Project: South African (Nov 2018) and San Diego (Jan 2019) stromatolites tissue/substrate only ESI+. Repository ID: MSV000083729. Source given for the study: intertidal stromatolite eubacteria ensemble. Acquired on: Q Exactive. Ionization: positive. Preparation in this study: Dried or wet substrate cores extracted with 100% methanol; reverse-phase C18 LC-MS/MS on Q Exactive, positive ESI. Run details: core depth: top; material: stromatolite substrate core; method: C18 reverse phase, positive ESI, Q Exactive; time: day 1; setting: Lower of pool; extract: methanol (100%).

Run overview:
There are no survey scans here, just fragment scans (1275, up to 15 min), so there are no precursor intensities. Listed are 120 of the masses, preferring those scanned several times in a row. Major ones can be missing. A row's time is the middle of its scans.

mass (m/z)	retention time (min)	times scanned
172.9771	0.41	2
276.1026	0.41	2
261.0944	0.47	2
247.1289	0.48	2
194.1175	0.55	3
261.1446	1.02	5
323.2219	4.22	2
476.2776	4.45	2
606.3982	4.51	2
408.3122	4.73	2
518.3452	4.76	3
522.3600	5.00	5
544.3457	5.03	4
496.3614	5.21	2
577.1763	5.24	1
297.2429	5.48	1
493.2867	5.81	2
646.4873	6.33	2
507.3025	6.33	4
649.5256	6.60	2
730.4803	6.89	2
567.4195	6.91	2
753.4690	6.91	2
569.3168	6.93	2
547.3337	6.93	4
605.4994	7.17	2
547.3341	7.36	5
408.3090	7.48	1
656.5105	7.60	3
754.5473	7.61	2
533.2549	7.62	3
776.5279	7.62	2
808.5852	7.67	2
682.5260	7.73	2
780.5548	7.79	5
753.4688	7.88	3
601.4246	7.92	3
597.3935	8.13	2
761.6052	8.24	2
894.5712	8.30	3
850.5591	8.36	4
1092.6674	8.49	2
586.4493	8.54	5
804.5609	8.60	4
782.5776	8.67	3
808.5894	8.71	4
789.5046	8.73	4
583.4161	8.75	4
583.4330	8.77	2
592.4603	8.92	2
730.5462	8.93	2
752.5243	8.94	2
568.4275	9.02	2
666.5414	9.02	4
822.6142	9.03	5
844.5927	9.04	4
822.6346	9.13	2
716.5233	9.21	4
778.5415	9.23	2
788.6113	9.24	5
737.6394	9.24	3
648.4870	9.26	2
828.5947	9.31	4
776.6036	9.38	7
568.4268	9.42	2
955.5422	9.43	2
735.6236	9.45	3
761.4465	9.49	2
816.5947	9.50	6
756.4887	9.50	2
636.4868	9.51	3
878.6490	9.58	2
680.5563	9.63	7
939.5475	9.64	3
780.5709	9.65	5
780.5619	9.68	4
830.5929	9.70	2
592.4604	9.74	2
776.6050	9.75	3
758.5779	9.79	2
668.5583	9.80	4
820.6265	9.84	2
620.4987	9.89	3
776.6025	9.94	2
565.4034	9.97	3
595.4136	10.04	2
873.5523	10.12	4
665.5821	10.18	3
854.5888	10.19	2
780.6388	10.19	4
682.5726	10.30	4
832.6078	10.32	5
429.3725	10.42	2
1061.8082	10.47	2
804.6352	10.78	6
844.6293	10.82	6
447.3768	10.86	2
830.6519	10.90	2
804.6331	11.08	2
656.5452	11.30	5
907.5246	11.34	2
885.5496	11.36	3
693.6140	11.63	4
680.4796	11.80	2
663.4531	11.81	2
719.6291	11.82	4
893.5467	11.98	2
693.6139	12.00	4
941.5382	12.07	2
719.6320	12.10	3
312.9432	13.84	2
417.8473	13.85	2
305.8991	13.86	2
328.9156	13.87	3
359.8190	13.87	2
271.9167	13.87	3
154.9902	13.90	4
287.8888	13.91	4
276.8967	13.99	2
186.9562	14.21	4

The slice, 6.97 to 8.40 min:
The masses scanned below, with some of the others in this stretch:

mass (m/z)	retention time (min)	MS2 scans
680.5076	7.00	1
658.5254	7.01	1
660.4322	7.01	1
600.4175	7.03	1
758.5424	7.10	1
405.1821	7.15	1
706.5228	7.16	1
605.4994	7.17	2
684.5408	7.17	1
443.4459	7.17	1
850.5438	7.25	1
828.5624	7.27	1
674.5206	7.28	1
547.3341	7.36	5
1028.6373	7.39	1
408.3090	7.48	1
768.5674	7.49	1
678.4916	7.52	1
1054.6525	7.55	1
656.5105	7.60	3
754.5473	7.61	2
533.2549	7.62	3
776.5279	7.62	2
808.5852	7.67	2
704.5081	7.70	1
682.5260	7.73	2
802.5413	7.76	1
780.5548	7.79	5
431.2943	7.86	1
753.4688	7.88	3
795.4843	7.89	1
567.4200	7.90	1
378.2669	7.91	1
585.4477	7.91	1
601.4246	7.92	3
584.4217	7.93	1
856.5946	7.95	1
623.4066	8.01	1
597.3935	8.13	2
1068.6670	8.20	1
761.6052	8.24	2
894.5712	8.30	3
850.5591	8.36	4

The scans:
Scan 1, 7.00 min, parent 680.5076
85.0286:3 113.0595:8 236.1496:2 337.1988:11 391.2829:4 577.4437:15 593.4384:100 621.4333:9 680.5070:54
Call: Tentative composition C37H71NNaO8+.
Annotated peaks: 113.0595 C6H9O2+; 337.1988 C17H30NaO5+; 391.2829 C22H40NaO4+; 621.4333 C34H62NaO8+ (loss of C3H9N); 680.5070 C37H71NNaO8+ precursor

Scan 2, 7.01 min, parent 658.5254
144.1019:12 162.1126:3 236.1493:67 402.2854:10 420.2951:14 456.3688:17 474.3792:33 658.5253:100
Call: Tentative composition C37H72NO8+.
Annotated peaks: 144.1019 C7H14NO2+; 236.1493 C10H22NO5+; 402.2854 C21H40NO6+; 420.2951 C21H42NO7+; 456.3688 C26H50NO5+; 474.3792 C26H52NO6+; 658.5253 C37H72NO8+ precursor

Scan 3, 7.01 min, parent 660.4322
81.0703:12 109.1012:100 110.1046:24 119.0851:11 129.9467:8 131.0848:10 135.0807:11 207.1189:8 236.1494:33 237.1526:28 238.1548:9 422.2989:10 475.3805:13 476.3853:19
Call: Likely Fucoxanthin, CC(=O)OC1CC(C)(C)C(=C=CC(C)=CC=CC(C)=CC=CC=C(C)C=CC=C(C)C(=O)CC23OC2(C)CC(O)CC3(C)C)C(C)(O)C1 (C42H58O6, [M+H]+). Class: Prenol lipids. What was isolated is the M+1 isotope of that ion.

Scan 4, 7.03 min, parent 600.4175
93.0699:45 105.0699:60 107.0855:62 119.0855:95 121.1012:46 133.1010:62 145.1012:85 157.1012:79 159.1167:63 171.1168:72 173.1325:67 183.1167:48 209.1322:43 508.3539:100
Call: Fragments with one fitting formula: 173.1325 C13H17+, 171.1168 C13H15+, 159.1167 C12H15+, 157.1012 C12H13+, 145.1012 C11H13+, 133.1010 C10H13+, 121.1012 C9H13+, 119.0855 C9H11+, 107.0855 C8H11+, 105.0699 C8H9+, 93.0699 C7H9+. Candidate ion formulas, none certain: C36H59NO4P+, score 0.23.

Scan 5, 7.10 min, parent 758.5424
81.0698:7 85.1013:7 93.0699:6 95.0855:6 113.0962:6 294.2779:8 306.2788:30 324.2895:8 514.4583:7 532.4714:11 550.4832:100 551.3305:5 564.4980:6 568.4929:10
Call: Candidate ion formulas, none certain: C41H76NO11+, score 0.65. Top candidate: [M+H]+ of C41H75NO11. Under C41H76NO11+: assigned product ions: 568.4929 C34H66NO5+, 564.4980 C35H66NO4+, 550.4832 C34H64NO4+, 532.4714 C34H62NO3+, 324.2895 C20H38NO2+, 306.2788 C20H36NO+, 294.2779 C19H36NO+, 113.0962 C7H13O+, 95.0855 C7H11+, 93.0699 C7H9+, 85.1013 C6H13+, 81.0698 C6H9+.

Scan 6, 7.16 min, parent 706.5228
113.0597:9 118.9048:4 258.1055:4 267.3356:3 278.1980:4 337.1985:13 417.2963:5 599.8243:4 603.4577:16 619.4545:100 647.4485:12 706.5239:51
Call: Tentative composition C39H73NNaO8+.
Annotated peaks: 113.0597 C6H9O2+; 337.1985 C17H30NaO5+; 417.2963 C24H42NaO4+; 603.4577 C35H64NaO6+; 647.4485 C36H64NaO8+ (loss of C3H9N); 706.5239 C39H73NNaO8+ precursor

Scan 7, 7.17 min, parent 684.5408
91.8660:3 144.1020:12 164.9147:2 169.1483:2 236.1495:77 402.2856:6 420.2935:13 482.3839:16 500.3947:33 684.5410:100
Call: Candidate ion formulas, none certain: C39H74NO8+, score 0.82. Top candidate: [M+H]+ of C39H73NO8. Under C39H74NO8+: assigned ions: 500.3947 C28H54NO6+, 482.3839 C28H52NO5+, 420.2935 C21H42NO7+, 402.2856 C21H40NO6+, 236.1495 C10H22NO5+, 144.1020 C7H14NO2+.

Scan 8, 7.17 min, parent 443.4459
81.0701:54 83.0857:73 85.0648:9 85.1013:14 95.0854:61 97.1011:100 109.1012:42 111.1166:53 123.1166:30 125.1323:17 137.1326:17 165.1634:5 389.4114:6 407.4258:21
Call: Ion C28H59O3+, likely [M+H]+ of C28H58O3; structure open.
Annotated peaks: 81.0701 C6H9+; 83.0857 C6H11+; 85.0648 C5H9O+; 85.1013 C6H13+; 95.0854 C7H11+; 97.1011 C7H13+; 109.1012 C8H13+; 111.1166 C8H15+; 123.1166 C9H15+; 125.1323 C9H17+; 137.1326 C10H17+; 165.1634 C12H21+; 407.4258 C28H55O+ (loss of 2 H2O)
Ranked candidates for C28H58O3 [M+H]+: octacosane-1,10,28-triol, OCCCCCCCCCCCCCCCCCCC(O)CCCCCCCCCO, p=0.17; octacosane-1,3,27-triol, CC(O)CCCCCCCCCCCCCCCCCCCCCCCC(O)CCO, p=0.06; not listed, p=0.77

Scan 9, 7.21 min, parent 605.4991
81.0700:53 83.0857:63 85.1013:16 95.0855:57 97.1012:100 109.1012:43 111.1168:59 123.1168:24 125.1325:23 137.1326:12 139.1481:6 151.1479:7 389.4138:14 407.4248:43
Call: [M+H]+ of C34H68O8; a weak lead is CC(O)CCCCCCCCCCCCCCCCCCCCCCCC(O)CCOC1OC(CO)C(O)C(O)C1O or something close to it. Class: Fatty Acyls.
Annotated peaks: 81.0700 C6H9+; 83.0857 C6H11+; 85.1013 C6H13+; 95.0855 C7H11+; 97.1012 C7H13+; 109.1012 C8H13+; 111.1168 C8H15+; 123.1168 C9H15+; 125.1325 C9H17+; 137.1326 C10H17+; 139.1481 C10H19+; 151.1479 C11H19+; 407.4248 C28H55O+

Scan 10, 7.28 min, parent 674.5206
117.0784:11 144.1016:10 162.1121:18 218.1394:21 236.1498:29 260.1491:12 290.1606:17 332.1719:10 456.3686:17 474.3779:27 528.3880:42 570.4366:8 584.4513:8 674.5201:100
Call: Candidate ion formulas, none certain: C37H72NO9+, score 0.89. Top candidate: [M+H]+ of C37H71NO9. Under C37H72NO9+: assigned product ions: 584.4513 C33H62NO7+, 570.4366 C32H60NO7+, 528.3880 C29H54NO7+, 474.3779 C26H52NO6+, 456.3686 C26H50NO5+, 332.1719 C15H26NO7+, 290.1606 C13H24NO6+, 260.1491 C12H22NO5+, 236.1498 C10H22NO5+, 218.1394 C10H20NO4+, 162.1121 C7H16NO3+, 144.1016 C7H14NO2+.

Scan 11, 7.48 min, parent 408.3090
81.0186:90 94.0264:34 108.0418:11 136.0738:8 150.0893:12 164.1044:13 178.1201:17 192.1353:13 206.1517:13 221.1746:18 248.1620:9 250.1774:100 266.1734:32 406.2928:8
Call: Tentative composition C24H42NO4+. This scan alone may not settle the call.
Annotated peaks: 221.1746 C11H25O4+

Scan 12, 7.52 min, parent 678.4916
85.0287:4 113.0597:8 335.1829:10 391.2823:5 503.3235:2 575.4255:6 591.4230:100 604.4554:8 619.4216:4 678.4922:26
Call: Tentative composition C37H69NNaO8+. This ion alone may not settle the call.
Annotated peaks: 113.0597 C6H9O2+; 335.1829 C17H28NaO5+; 575.4255 C33H60NaO6+; 678.4922 C37H69NNaO8+ precursor

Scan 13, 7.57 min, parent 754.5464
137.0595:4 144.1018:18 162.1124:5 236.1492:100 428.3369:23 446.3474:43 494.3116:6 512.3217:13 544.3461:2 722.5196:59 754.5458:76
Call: Mass differences fit CH4O to 722.5196. Candidate ion formulas, none certain: C42H76NO10+, score 0.72. Top candidate: [M+H]+ of C42H75NO10. Under C42H76NO10+: fragment formulas: 722.5196 C41H72NO9+, 512.3217 C27H46NO8+, 494.3116 C27H44NO7+, 446.3474 C24H48NO6+, 428.3369 C24H46NO5+, 236.1492 C10H22NO5+, 162.1124 C7H16NO3+, 144.1018 C7H14NO2+, 137.0595 C8H9O2+.

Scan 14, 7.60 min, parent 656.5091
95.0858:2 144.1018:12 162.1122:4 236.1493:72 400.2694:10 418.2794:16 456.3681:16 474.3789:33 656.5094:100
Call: Ion C37H70NO8+, likely [M+H]+ of C37H69NO8; structure open.
Annotated peaks: 144.1018 C7H14NO2+; 162.1122 C7H16NO3+; 236.1493 C10H22NO5+; 400.2694 C21H38NO6+; 418.2794 C21H40NO7+; 456.3681 C26H50NO5+; 474.3789 C26H52NO6+; 656.5094 C37H70NO8+ precursor

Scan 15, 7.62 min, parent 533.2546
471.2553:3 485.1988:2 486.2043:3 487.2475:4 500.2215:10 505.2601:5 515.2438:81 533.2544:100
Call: Ion C33H33N4O3+, likely [M+H]+ of C33H32N4O3; structure open.
Annotated peaks: 487.2475 C32H31N4O+ (loss of CH2O2); 500.2215 C32H28N4O2+•; 505.2601 C32H33N4O2+ (loss of CO); 515.2438 C33H31N4O2+ (loss of H2O); 533.2544 C33H33N4O3+ precursor

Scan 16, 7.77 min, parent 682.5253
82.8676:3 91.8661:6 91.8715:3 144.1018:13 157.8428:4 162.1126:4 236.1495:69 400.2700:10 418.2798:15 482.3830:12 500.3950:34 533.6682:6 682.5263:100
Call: Tentative composition C39H72NO8+.
Annotated peaks: 144.1018 C7H14NO2+; 162.1126 C7H16NO3+; 236.1495 C10H22NO5+; 400.2700 C21H38NO6+; 418.2798 C21H40NO7+; 482.3830 C28H52NO5+; 500.3950 C28H54NO6+; 682.5263 C39H72NO8+ precursor

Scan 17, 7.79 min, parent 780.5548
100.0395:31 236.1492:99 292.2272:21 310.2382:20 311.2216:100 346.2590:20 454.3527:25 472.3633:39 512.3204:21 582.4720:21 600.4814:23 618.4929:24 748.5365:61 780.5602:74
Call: Fragments with one fitting formula: 100.0395 C4H6NO2+.

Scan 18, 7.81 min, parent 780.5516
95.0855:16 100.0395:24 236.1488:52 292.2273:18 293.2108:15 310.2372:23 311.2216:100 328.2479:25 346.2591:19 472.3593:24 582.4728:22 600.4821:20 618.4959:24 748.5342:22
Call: Tentatively the lipid PC 36:5 (C44H78NO8P, [M+H]+). This scan alone may not settle the call.
Annotated peaks: 95.0855 C7H11+; 100.0395 C4H6NO2+; 236.1488 C10H22NO5+; 292.2273 C18H30NO2+; 293.2108 C18H29O3+; 310.2372 C18H32NO3+; 311.2216 C18H31O4+; 328.2479 C18H34NO4+; 346.2591 C18H36NO5+

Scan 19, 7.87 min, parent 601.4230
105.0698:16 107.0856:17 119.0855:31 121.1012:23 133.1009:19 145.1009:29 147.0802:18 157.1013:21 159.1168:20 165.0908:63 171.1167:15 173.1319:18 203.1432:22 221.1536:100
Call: The ion is C40H57O4+.
Annotated peaks: 105.0698 C8H9+; 107.0856 C8H11+; 119.0855 C9H11+; 121.1012 C9H13+; 133.1009 C10H13+; 145.1009 C11H13+; 147.0802 C10H11O+; 157.1013 C12H13+; 159.1168 C12H15+; 165.0908 C10H13O2+; 171.1167 C13H15+; 173.1319 C13H17+; 203.1432 C14H19O+; 221.1536 C14H21O2+

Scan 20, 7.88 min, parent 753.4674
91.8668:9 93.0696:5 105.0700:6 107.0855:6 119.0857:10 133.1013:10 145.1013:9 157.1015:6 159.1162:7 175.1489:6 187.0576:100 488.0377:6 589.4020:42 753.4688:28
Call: Tentative composition C46H66NaO7+.
Annotated peaks: 93.0696 C7H9+; 105.0700 C8H9+; 107.0855 C8H11+; 119.0857 C9H11+; 133.1013 C10H13+; 145.1013 C11H13+; 157.1015 C12H13+; 159.1162 C12H15+; 175.1489 C13H19+; 187.0576 C6H12NaO5+; 589.4020 C40H54NaO2+; 753.4688 C46H66NaO7+ precursor
Ranked candidates for C46H66O7 [M+Na]+: Myxoxanthophyll, CC(C=CC=C(C)C=CC=C(C)C=CC(OC1OC(C)C(O)C(O)C1O)C(C)(C)O)=CC=CC=C(C)C=CC=C(C)C=CC1=C(C)CC(O)CC1(C)C, p=0.15; not listed, p=0.85

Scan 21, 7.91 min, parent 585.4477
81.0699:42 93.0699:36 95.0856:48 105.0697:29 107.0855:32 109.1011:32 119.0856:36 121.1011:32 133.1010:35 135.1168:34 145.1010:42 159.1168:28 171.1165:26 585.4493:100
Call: Tentative composition C37H61O5+.
Annotated peaks: 81.0699 C6H9+; 93.0699 C7H9+; 95.0856 C7H11+; 105.0697 C8H9+; 107.0855 C8H11+; 109.1011 C8H13+; 119.0856 C9H11+; 121.1011 C9H13+; 133.1010 C10H13+; 135.1168 C10H15+; 145.1010 C11H13+; 159.1168 C12H15+; 171.1165 C13H15+; 585.4493 C37H61O5+ precursor

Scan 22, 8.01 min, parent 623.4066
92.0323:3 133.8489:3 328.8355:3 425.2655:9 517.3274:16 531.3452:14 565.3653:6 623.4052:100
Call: Ion C40H56NaO4+, likely [M+Na]+ of C40H56O4; structure open. Class: Prenol lipids.
Annotated peaks: 425.2655 C25H38NaO4+; 517.3274 C32H46NaO4+; 623.4052 C40H56NaO4+ precursor
Ranked candidates for C40H56O4 [M+Na]+: violaxanthin, CC(C=CC=C(C)C=CC12OC1(C)CC(O)CC2(C)C)=CC=CC=C(C)C=CC=C(C)C=CC12OC1(C)CC(O)CC2(C)C, p=0.06; capsorubin, CC(C=CC=C(C)C=CC(=O)C1(C)CC(O)CC1(C)C)=CC=CC=C(C)C=CC=C(C)C=CC(=O)C1(C)CC(O)CC1(C)C, p=0.05; 9'-cis-neoxanthin, CC(C=C=C1C(C)(C)CC(O)CC1(C)O)=CC=CC(C)=CC=CC=C(C)C=CC=C(C)C=CC12OC1(C)CC(O)CC2(C)C, p=0.04; not listed, p=0.85

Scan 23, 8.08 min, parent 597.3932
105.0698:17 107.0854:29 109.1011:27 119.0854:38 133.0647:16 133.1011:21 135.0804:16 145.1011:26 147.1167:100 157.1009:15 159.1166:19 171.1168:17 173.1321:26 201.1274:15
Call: The ion is C40H53O4+. Class: Prenol lipids.
Annotated peaks: 105.0698 C8H9+; 107.0854 C8H11+; 109.1011 C8H13+; 119.0854 C9H11+; 133.0647 C9H9O+; 133.1011 C10H13+; 135.0804 C9H11O+; 145.1011 C11H13+; 147.1167 C11H15+; 157.1009 C12H13+; 159.1166 C12H15+; 171.1168 C13H15+; 173.1321 C13H17+; 201.1274 C14H17O+

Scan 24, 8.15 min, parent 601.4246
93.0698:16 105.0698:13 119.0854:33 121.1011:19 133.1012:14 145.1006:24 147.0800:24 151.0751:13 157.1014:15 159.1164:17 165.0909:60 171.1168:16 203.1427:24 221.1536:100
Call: The ion is C40H57O4+. Class: Prenol lipids.
Annotated peaks: 93.0698 C7H9+; 105.0698 C8H9+; 119.0854 C9H11+; 121.1011 C9H13+; 133.1012 C10H13+; 145.1006 C11H13+; 147.0800 C10H11O+; 151.0751 C9H11O2+; 157.1014 C12H13+; 159.1164 C12H15+; 165.0909 C10H13O2+; 171.1168 C13H15+; 203.1427 C14H19O+; 221.1536 C14H21O2+

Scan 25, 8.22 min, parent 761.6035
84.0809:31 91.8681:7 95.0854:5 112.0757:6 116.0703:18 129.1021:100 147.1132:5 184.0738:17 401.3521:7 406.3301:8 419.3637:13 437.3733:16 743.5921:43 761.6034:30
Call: Tentative composition C45H81N2O7+.
Annotated peaks: 84.0809 C5H10N+; 95.0854 C7H11+; 112.0757 C6H10NO+; 116.0703 C5H10NO2+; 129.1021 C6H13N2O+; 147.1132 C6H15N2O2+; 401.3521 C26H45N2O+; 406.3301 C25H44NO3+; 419.3637 C26H47N2O2+; 437.3733 C26H49N2O3+; 743.5921 C45H79N2O6+ (loss of H2O); 761.6034 C45H81N2O7+ precursor

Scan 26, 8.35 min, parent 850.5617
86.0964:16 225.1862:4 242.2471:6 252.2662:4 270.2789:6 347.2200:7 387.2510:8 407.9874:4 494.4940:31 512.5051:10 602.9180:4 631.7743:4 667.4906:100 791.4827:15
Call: Tentative composition C45H82NNaO10P+.
Annotated peaks: 86.0964 C5H12N+; 242.2471 C15H32NO+; 270.2789 C17H36NO+; 494.4940 C32H64NO2+; 512.5051 C32H66NO3+; 791.4827 C42H73NaO10P+ (loss of C3H9N)

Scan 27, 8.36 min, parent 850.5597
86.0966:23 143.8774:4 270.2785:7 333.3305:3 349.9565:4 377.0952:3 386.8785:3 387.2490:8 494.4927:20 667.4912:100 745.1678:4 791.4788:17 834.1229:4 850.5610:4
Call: Tentative composition C45H82NNaO10P+.
Annotated peaks: 86.0966 C5H12N+; 270.2785 C17H36NO+; 494.4927 C32H64NO2+; 791.4788 C42H73NaO10P+ (loss of C3H9N); 850.5610 C45H82NNaO10P+ precursor

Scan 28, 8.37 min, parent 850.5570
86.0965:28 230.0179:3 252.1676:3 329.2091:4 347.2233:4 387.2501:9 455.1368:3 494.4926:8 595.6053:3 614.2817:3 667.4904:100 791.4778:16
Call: Tentative composition C45H82NNaO10P+.
Annotated peaks: 86.0965 C5H12N+; 494.4926 C32H64NO2+

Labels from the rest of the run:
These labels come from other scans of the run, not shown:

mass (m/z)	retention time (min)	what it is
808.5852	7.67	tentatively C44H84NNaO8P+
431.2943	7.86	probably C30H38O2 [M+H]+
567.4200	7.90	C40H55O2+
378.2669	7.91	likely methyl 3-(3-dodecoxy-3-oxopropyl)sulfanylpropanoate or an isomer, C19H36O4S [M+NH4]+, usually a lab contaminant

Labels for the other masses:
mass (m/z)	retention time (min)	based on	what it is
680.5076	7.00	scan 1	tentatively C37H71NNaO8+
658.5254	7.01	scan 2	tentatively C37H72NO8+
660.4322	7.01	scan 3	perhaps an isotope peak of C42H59O6+
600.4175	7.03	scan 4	unassigned
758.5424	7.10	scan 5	unassigned
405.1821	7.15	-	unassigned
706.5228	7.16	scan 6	tentatively C39H73NNaO8+
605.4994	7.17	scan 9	tentatively CC(O)CCCCCCCCCCCCCCCCCCCCCCCC(O)CCOC1OC(CO)C(O)C(O)C1O or an isomer, C34H68O8 [M+H]+
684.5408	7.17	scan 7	unassigned
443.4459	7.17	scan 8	probably C28H58O3 [M+H]+
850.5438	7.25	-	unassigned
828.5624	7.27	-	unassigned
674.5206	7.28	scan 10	unassigned
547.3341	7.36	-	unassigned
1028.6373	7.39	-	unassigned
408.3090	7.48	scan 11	tentatively C24H42NO4+
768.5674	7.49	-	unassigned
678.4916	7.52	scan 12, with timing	probably [M+Na]+ of the molecule that gives 656.5105 (C37H69NO8)
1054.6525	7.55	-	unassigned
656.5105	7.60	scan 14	probably C37H69NO8 [M+H]+
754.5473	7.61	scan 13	unassigned
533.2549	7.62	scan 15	probably C33H32N4O3 [M+H]+
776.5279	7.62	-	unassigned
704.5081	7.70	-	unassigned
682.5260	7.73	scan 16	tentatively C39H72NO8+
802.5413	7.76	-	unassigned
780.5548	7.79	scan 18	tentatively PC 36:5, C44H78NO8P [M+H]+
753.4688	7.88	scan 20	tentatively C46H66NaO7+
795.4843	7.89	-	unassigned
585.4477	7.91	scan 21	tentatively C37H61O5+
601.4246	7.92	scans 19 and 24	C40H57O4+
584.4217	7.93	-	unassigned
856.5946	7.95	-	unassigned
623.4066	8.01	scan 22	probably C40H56O4 [M+Na]+
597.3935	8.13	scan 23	C40H53O4+
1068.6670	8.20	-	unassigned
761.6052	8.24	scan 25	tentatively C45H81N2O7+
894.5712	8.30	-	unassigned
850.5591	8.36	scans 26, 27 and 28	tentatively C45H82NNaO10P+

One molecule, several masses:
- At 7.60 min, 2 masses probably come from one molecule, C37H69NO8: 656.5105 [M+H]+ and 678.4916 [M+Na]+.